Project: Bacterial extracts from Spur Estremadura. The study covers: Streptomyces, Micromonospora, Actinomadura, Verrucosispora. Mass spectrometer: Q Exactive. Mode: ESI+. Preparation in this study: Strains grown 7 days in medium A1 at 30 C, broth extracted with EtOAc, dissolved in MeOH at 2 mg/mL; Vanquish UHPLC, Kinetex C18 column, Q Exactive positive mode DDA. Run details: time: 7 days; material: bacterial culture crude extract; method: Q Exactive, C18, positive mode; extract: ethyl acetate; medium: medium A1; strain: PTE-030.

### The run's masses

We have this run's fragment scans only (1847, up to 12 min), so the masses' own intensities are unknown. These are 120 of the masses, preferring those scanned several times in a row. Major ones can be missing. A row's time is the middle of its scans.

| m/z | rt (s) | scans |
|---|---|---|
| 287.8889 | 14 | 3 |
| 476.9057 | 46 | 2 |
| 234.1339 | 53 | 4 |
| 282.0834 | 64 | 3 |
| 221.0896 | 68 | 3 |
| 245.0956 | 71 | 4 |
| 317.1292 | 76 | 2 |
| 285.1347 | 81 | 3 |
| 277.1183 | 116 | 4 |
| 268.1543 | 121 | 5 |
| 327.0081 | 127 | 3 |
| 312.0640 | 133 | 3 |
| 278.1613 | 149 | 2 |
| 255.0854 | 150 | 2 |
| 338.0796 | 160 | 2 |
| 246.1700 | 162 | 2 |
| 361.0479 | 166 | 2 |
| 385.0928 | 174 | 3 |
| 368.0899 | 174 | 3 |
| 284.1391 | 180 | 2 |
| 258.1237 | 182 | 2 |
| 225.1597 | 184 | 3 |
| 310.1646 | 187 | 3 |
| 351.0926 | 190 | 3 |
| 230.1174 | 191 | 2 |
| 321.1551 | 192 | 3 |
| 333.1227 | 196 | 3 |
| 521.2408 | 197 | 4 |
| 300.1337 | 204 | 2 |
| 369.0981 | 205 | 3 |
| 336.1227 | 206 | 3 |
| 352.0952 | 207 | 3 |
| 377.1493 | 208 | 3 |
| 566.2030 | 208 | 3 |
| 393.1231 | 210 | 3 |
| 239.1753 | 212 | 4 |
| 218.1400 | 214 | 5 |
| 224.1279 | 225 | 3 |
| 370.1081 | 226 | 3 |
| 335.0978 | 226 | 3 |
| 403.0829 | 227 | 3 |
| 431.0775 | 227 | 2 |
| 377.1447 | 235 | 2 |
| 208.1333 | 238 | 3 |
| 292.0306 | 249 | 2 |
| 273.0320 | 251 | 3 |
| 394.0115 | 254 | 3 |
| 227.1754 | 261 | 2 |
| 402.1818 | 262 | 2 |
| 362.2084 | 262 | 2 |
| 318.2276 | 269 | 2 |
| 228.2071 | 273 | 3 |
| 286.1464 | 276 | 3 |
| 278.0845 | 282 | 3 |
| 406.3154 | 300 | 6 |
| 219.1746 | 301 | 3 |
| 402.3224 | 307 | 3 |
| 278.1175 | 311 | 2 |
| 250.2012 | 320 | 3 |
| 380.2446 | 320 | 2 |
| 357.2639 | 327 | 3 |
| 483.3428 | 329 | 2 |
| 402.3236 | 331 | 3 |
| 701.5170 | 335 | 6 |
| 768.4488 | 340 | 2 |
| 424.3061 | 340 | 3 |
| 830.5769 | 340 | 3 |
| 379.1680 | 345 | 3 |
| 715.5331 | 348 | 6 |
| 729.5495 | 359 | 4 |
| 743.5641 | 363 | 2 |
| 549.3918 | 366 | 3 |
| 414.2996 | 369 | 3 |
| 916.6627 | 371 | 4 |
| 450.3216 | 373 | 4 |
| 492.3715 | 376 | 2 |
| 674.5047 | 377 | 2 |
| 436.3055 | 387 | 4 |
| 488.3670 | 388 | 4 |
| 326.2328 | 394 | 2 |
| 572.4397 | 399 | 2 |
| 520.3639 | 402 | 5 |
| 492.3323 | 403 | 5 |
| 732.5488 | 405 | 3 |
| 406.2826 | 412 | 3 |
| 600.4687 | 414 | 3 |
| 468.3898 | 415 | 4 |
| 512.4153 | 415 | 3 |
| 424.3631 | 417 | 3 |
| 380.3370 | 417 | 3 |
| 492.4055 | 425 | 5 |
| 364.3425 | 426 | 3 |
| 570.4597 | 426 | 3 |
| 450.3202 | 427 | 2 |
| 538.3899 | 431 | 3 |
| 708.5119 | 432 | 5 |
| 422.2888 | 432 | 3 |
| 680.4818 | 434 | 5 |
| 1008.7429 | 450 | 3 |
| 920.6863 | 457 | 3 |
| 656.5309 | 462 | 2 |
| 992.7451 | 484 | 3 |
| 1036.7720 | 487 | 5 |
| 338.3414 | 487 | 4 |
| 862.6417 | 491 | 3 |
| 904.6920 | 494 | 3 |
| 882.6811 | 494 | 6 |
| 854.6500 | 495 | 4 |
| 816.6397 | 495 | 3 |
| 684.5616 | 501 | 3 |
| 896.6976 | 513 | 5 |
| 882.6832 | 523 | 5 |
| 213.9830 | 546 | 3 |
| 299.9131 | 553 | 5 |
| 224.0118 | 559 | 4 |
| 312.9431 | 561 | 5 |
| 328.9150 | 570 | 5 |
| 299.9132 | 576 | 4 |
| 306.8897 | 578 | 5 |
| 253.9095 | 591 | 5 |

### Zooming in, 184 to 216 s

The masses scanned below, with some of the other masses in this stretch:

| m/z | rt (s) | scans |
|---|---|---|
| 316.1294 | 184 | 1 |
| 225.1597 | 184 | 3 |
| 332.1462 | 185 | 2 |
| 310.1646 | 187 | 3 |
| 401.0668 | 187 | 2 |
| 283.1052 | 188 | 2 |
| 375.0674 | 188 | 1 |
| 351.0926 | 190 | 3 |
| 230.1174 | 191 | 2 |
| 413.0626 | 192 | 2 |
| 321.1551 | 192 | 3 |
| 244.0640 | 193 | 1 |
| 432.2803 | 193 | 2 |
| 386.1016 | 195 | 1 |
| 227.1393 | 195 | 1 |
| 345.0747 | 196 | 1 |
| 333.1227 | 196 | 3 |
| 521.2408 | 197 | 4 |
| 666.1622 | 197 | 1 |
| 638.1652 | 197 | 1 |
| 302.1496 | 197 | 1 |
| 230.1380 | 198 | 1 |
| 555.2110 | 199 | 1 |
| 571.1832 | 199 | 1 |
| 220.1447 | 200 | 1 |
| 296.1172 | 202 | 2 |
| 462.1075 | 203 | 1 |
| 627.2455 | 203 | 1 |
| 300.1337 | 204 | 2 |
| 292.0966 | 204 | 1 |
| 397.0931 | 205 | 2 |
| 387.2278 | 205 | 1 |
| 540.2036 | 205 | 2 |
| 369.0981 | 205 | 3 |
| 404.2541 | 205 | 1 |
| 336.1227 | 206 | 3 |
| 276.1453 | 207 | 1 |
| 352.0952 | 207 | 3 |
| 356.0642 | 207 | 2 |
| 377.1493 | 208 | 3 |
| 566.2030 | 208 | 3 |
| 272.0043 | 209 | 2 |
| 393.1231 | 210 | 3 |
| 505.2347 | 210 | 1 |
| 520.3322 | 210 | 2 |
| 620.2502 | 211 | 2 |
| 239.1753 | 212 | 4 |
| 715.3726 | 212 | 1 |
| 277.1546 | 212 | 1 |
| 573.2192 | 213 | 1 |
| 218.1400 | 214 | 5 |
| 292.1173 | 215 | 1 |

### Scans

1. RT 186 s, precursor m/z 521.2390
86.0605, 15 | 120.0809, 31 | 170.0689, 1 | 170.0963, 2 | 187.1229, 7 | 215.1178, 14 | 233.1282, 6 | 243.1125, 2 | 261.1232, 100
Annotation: Ion formula C28H33N4O6+; adduct and structure open. Likely class: Carboxylic acids and derivatives.
Peak assignments: m/z 261.1232 C14H17N2O3+; m/z 233.1282 C13H17N2O2+; m/z 215.1178 C13H15N2O+; m/z 187.1229 C12H15N2+; m/z 120.0809 C8H10N+; m/z 86.0605 C4H8NO+

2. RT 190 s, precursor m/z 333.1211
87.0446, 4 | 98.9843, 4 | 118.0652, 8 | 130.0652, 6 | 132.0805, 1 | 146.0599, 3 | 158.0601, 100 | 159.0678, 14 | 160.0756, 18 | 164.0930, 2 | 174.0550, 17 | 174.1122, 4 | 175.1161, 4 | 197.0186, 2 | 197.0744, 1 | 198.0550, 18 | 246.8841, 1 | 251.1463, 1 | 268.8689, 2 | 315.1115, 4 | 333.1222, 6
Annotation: Ion C20H17N2O3+, likely [M+H]+ of C20H16N2O3; structure open.
Peak assignments: m/z 333.1222 C20H17N2O3+ (precursor); m/z 198.0550 C12H8NO2+; m/z 174.0550 C10H8NO2+; m/z 160.0756 C10H10NO+; m/z 159.0678 C10H9NO+•; m/z 158.0601 C10H8NO+; m/z 130.0652 C9H8N+; m/z 118.0652 C8H8N+

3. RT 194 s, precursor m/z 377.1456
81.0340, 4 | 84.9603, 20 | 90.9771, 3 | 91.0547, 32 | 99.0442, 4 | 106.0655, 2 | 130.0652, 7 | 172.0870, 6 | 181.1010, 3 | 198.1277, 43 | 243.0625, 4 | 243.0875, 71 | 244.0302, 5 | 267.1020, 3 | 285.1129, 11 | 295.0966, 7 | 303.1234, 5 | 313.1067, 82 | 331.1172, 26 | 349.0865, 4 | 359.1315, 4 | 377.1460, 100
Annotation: Tentatively Riboflavin, Cc1cc2nc3c(=O)[nH]c(=O)nc-3n(CC(O)C(O)C(O)CO)c2cc1C or a related isomer (C17H20N4O6, [M+H]+).
Candidates for C17H20N4O6 [M+H]+, with the chance of each: 0.47 Riboflavin, Cc1cc2nc3c(=O)[nH]c(=O)nc-3n(CC(O)C(O)C(O)CO)c2cc1C; 0.10 Cc1cc2nc(-c3nnco3)c(=O)n(CC(O)C(O)C(O)CO)c2cc1C; 0.09 Cc1cc2nc3[nH]c(=O)n(CC(O)C(O)C(O)CO)c(=O)c3nc2cc1C; 0.06 Cc1cccc2c1nc1c(=O)n(C)c(=O)nc-1n2CC(O)C(O)C(O)CO; 0.04 Cc1cc(CC(O)C(O)C(O)CO)c2nc3[nH]c(=O)[nH]c(=O)c3nc2c1C; 0.24 other
Peak assignments: m/z 377.1460 C17H21N4O6+ (precursor); m/z 331.1172 C16H17N3O5+•; m/z 313.1067 C16H15N3O4+•; m/z 243.0625 C9H11N2O6+; m/z 198.1277 C14H16N+; m/z 172.0870 C10H10N3+; m/z 130.0652 C9H8N+; m/z 99.0442 C5H7O2+; m/z 91.0547 C7H7+; m/z 81.0340 C5H5O+

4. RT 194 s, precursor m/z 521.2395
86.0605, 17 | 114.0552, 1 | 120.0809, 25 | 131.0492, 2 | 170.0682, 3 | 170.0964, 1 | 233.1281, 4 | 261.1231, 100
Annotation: Ion formula C28H33N4O6+; adduct and structure open. Likely class: Carboxylic acids and derivatives.
Peak assignments: m/z 261.1231 C14H17N2O3+; m/z 233.1281 C13H17N2O2+; m/z 120.0809 C8H10N+; m/z 86.0605 C4H8NO+

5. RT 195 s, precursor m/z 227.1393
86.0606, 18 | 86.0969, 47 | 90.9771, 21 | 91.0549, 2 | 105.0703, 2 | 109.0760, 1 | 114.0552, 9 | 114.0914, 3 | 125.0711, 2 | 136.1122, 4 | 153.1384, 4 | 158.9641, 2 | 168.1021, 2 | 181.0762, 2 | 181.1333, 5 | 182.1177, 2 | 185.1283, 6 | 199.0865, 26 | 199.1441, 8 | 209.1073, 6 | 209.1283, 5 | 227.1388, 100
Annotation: Tentatively cyclo(L-Leu-L-4-Hyp), CC(C)CC1NC(=O)C2CC(O)CN2C1=O or a related isomer (C11H18N2O3, [M+H]+).
Peak assignments: m/z 227.1388 C11H19N2O3+ (precursor); m/z 209.1283 C11H17N2O2+; m/z 199.1441 C10H19N2O2+; m/z 185.1283 C9H17N2O2+; m/z 181.1333 C10H17N2O+; m/z 153.1384 C9H17N2+; m/z 136.1122 C9H14N+; m/z 114.0914 C6H12NO+; m/z 114.0552 C5H8NO2+; m/z 105.0703 C8H9+; m/z 86.0969 C5H12N+; m/z 86.0606 C4H8NO+

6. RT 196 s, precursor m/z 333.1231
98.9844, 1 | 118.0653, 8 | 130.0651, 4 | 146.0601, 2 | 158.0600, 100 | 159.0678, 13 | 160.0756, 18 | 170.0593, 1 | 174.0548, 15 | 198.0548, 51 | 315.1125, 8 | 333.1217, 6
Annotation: Ion C20H17N2O3+, likely [M+H]+ of C20H16N2O3; structure open.
Peak assignments: m/z 333.1217 C20H17N2O3+ (precursor); m/z 315.1125 C20H15N2O2+; m/z 198.0548 C12H8NO2+; m/z 174.0548 C10H8NO2+; m/z 160.0756 C10H10NO+; m/z 159.0678 C10H9NO+•; m/z 158.0600 C10H8NO+; m/z 130.0651 C9H8N+; m/z 118.0653 C8H8N+

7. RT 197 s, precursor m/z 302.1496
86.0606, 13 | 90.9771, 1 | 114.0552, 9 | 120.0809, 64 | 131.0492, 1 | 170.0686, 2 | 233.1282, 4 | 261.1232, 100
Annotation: Tentative composition C16H20N3O3+. This ion alone may not settle the call.
Peak assignments: m/z 261.1232 C14H17N2O3+; m/z 120.0809 C8H10N+; m/z 114.0552 C5H8NO2+; m/z 86.0606 C4H8NO+

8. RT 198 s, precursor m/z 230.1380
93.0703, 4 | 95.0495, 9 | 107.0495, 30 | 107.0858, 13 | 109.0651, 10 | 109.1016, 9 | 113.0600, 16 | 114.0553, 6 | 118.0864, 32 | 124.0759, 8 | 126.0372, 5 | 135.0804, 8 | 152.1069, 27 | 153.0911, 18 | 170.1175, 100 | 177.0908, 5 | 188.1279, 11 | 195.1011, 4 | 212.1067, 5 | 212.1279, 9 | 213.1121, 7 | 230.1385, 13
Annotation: Ion C11H20NO4+, likely [M+H]+ of C11H19NO4; structure open.
Peak assignments: m/z 230.1385 C11H20NO4+ (precursor); m/z 213.1121 C11H17O4+; m/z 212.1279 C11H18NO3+; m/z 188.1279 C9H18NO3+; m/z 177.0908 C11H13O2+; m/z 170.1175 C9H16NO2+; m/z 153.0911 C9H13O2+; m/z 152.1069 C9H14NO+; m/z 135.0804 C9H11O+; m/z 124.0759 C7H10NO+; m/z 118.0864 C5H12NO2+; m/z 114.0553 C5H8NO2+; m/z 113.0600 C6H9O2+; m/z 109.1016 C8H13+; m/z 109.0651 C7H9O+; m/z 107.0858 C8H11+; m/z 107.0495 C7H7O+; m/z 95.0495 C6H7O+

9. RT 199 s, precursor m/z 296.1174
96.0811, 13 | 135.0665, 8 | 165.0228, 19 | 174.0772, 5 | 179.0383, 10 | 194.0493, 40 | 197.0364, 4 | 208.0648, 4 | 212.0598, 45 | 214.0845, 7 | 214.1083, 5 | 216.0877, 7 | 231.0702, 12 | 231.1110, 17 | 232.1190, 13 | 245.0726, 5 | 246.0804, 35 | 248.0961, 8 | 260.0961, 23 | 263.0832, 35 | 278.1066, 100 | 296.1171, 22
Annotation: Tentative composition C12H18N5O2S+.
Peak assignments: m/z 296.1171 C12H18N5O2S+ (precursor); m/z 278.1066 C12H16N5OS+; m/z 263.0832 C11H13N5OS+•; m/z 260.0961 C12H14N5S+; m/z 248.0961 C11H14N5S+; m/z 246.0804 C11H12N5S+; m/z 232.1190 C11H14N5O+; m/z 231.1110 C11H13N5O+•; m/z 231.0702 C11H11N4S+; m/z 216.0877 C10H10N5O+; m/z 214.1083 C11H12N5+; m/z 212.0598 C7H10N5OS+; m/z 194.0493 C7H8N5S+; m/z 179.0383 C7H7N4S+; m/z 174.0772 C8H8N5+; m/z 165.0228 C6H5N4S+; m/z 135.0665 C6H7N4+; m/z 96.0811 C6H10N+

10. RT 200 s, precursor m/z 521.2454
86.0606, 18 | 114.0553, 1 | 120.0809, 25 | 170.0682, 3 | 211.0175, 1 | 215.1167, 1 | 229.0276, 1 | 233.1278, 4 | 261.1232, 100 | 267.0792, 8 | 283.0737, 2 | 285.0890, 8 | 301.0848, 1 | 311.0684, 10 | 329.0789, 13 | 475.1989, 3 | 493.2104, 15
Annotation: Small ions: 120.0809 C8H10N+, 86.0606 C4H8NO+. No formula scored well. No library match.

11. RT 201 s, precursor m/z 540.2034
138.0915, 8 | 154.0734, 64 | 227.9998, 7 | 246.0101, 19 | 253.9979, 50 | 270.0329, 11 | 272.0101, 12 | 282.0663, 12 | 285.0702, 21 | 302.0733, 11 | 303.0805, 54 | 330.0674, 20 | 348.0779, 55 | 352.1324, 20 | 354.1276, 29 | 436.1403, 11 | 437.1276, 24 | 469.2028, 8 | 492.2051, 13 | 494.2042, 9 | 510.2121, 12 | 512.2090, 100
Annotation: Losses from the precursor: CO to 512.2090. Small ions: 138.0915 C8H12NO+. No formula scored well. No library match.

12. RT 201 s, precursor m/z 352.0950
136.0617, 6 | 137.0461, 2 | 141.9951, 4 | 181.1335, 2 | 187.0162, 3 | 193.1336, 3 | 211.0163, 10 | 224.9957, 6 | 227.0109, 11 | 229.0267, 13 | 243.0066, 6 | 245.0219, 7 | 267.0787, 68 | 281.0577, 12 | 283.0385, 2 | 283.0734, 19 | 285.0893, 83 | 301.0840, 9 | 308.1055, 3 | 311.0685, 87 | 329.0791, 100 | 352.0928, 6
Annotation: Likely iron adduct ion: FeC14H22N3O4+. This scan alone may not settle the call.

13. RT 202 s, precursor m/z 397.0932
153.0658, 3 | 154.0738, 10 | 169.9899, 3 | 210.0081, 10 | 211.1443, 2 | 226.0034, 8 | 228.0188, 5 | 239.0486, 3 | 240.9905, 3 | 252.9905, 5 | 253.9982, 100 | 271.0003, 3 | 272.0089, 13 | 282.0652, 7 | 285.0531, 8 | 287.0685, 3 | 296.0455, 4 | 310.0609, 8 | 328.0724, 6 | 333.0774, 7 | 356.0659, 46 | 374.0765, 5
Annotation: Likely iron adduct ion: FeC17H25O7+.

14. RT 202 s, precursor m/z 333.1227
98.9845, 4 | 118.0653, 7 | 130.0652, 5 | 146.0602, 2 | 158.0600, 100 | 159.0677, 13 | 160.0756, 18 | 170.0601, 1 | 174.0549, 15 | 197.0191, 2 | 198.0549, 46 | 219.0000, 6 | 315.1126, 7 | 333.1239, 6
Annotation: Ion C20H17N2O3+, likely [M+H]+ of C20H16N2O3; structure open.
Peak assignments: m/z 333.1239 C20H17N2O3+ (precursor); m/z 315.1126 C20H15N2O2+; m/z 198.0549 C12H8NO2+; m/z 174.0549 C10H8NO2+; m/z 160.0756 C10H10NO+; m/z 159.0677 C10H9NO+•; m/z 158.0600 C10H8NO+; m/z 130.0652 C9H8N+; m/z 118.0653 C8H8N+

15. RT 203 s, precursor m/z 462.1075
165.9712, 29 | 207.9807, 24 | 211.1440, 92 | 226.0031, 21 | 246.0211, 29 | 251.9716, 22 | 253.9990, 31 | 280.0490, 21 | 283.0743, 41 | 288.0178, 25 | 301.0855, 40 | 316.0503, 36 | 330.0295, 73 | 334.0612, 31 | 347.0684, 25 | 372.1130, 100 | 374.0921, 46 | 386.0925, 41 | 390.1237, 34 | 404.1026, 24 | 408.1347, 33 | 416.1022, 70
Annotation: Losses from the precursor: CH2O2 to 416.1022, C6H10O4 to 316.0503. No formula scored well. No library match.

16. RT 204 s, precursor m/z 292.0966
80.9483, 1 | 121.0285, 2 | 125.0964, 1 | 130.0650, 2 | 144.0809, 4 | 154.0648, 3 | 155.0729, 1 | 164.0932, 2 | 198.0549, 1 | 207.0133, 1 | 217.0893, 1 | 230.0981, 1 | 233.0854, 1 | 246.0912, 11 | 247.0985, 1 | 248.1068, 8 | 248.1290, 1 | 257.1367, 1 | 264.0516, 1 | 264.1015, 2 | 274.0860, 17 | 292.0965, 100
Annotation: Ion C18H14NO3+, likely [M+H]+ of C18H13NO3; structure open.
Peak assignments: m/z 292.0965 C18H14NO3+ (precursor); m/z 274.0860 C18H12NO2+; m/z 264.1015 C17H14NO2+; m/z 248.1068 C17H14NO+; m/z 246.0912 C17H12NO+; m/z 198.0549 C12H8NO2+; m/z 154.0648 C11H8N+; m/z 144.0809 C10H10N+; m/z 130.0650 C9H8N+; m/z 121.0285 C7H5O2+

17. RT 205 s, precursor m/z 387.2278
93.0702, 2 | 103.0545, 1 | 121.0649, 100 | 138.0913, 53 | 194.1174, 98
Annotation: Ion formula C22H31N2O4+; adduct and structure open.
Peak assignments: m/z 194.1174 C11H16NO2+; m/z 138.0913 C8H12NO+; m/z 121.0649 C8H9O+

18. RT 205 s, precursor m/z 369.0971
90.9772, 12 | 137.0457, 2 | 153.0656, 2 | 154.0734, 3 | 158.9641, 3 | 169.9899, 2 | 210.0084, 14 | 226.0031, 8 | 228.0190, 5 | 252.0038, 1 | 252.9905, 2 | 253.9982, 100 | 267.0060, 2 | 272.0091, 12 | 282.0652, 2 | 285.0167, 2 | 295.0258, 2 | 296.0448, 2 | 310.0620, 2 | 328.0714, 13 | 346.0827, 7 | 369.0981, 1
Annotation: No formula scored well. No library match.

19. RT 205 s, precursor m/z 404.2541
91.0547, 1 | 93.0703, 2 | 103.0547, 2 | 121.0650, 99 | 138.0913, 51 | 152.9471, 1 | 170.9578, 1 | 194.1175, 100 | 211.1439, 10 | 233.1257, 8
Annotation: Ion formula C22H34N3O4+; adduct and structure open. This ion alone may not settle the call.
Peak assignments: m/z 211.1439 C11H19N2O2+; m/z 194.1175 C11H16NO2+; m/z 138.0913 C8H12NO+; m/z 121.0650 C8H9O+

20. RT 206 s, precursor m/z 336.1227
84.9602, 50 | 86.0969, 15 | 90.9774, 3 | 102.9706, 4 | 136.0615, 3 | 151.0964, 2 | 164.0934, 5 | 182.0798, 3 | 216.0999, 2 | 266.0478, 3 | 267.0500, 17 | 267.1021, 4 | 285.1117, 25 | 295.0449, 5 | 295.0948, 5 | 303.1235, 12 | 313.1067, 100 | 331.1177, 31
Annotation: Likely calcium adduct ion: CaC14H22N3O4+.

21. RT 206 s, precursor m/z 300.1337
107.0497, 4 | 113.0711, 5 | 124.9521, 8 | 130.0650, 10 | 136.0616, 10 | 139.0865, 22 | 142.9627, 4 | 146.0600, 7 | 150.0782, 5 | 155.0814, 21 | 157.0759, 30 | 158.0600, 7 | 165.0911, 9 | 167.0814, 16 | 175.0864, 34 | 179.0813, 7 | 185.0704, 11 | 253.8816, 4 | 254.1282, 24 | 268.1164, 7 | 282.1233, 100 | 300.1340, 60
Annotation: Tentatively O=C1C2CC3(O)c4ccccc4NC3N2C(=O)C2CCCN12 or a related isomer (C16H17N3O3, [M+H]+). Likely class: Indoles and derivatives.
Peak assignments: m/z 300.1340 C16H18N3O3+ (precursor); m/z 282.1233 C16H16N3O2+; m/z 254.1282 C15H16N3O+; m/z 185.0704 C11H9N2O+; m/z 179.0813 C9H11N2O2+; m/z 175.0864 C10H11N2O+; m/z 167.0814 C8H11N2O2+; m/z 165.0911 C10H13O2+; m/z 158.0600 C10H8NO+; m/z 157.0759 C10H9N2+; m/z 155.0814 C7H11N2O2+; m/z 146.0600 C9H8NO+; m/z 139.0865 C7H11N2O+; m/z 130.0650 C9H8N+; m/z 113.0711 C5H9N2O+

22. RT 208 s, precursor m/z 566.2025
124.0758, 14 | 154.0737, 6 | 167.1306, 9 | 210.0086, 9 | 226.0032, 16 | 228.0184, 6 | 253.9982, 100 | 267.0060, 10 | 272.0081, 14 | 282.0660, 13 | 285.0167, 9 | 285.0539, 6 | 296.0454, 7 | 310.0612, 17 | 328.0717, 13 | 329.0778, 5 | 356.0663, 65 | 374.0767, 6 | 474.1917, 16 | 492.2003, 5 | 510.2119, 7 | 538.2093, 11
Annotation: Losses from the precursor: CO to 538.2093. Small ions: 124.0758 C7H10NO+. Ranked ion formulas (unconfirmed): C22H36N3O12S+, score 0.12. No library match.

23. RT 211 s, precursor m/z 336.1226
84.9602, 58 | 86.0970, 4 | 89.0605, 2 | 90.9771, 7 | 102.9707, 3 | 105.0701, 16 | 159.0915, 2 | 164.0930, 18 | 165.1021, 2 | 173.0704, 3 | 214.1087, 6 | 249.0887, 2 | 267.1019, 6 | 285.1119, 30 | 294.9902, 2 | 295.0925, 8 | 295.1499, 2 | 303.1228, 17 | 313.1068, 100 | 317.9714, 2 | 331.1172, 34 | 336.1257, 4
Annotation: Likely calcium adduct ion: CaC14H22N3O4+.

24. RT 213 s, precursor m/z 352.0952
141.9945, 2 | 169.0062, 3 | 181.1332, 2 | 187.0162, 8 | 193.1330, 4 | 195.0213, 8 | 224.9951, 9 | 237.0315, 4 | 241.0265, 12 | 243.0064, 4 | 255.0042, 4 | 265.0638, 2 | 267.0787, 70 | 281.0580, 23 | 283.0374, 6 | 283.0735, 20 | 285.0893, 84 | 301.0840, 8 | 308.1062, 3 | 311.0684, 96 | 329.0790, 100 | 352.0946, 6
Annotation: Likely iron adduct ion: FeC14H22N3O4+.

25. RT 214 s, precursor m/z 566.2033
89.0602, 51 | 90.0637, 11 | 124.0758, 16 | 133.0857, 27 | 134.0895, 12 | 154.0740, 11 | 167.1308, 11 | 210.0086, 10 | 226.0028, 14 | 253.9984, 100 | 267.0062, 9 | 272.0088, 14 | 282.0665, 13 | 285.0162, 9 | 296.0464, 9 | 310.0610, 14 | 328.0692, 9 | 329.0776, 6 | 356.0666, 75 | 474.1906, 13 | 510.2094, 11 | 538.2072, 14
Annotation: Losses from the precursor: CO to 538.2072. Small ions: 124.0758 C7H10NO+, 89.0602 C4H9O2+. No formula scored well. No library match.

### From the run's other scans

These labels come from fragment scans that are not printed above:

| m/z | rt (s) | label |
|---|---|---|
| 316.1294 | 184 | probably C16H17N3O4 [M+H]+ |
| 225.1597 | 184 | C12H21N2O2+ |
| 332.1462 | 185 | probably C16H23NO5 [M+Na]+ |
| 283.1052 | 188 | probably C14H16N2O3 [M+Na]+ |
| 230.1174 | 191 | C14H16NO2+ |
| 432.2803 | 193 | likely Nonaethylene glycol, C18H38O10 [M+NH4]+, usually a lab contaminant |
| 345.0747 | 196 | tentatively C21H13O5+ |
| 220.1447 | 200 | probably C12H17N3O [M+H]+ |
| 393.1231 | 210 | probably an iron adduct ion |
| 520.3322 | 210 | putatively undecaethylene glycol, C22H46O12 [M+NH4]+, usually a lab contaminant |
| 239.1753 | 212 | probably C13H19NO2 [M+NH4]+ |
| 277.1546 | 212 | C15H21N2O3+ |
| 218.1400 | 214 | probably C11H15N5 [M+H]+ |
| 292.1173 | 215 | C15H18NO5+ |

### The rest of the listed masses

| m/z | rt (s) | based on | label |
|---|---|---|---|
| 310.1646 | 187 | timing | probably [M+H]+ of the molecule that gives 332.1462 (C16H23NO5) |
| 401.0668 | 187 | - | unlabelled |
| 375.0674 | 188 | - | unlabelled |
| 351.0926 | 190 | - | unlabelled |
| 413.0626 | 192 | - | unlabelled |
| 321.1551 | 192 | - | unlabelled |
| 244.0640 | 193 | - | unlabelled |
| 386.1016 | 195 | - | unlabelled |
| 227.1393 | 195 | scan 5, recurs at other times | tentatively cyclo(L-Leu-L-4-Hyp) or an isomer, C11H18N2O3 [M+H]+ (perhaps background, or a peak's tail) |
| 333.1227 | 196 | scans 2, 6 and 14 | probably C20H16N2O3 [M+H]+ |
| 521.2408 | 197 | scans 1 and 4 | C28H33N4O6+ |
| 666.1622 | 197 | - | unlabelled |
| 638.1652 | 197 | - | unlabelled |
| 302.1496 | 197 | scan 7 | tentatively C16H20N3O3+ |
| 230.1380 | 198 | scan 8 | probably C11H19NO4 [M+H]+ |
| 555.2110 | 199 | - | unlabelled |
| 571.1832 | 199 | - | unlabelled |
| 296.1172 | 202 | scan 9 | tentatively C12H18N5O2S+ |
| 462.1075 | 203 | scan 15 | unlabelled |
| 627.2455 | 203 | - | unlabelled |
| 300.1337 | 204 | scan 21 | tentatively O=C1C2CC3(O)c4ccccc4NC3N2C(=O)C2CCCN12 or an isomer, C16H17N3O3 [M+H]+ |
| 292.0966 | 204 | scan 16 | probably C18H13NO3 [M+H]+ |
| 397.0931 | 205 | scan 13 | probably an iron adduct ion |
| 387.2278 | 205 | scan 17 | C22H31N2O4+ |
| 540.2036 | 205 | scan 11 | unlabelled |
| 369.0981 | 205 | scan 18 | unlabelled |
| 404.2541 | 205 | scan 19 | probably C22H34N3O4+ |
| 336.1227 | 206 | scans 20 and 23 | probably a calcium adduct ion |
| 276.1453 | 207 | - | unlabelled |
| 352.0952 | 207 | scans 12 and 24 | probably an iron adduct ion |
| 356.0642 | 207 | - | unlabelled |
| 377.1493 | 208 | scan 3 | tentatively Riboflavin or an isomer, C17H20N4O6 [M+H]+ |
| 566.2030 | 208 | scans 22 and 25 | unlabelled |
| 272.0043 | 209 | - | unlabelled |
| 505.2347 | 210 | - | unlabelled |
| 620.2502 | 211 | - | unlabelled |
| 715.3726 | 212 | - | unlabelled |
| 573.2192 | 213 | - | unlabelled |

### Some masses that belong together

- At 185 s, 2 masses probably come from one molecule, C16H23NO5: 332.1462 [M+Na]+ and 310.1646 [M+H]+.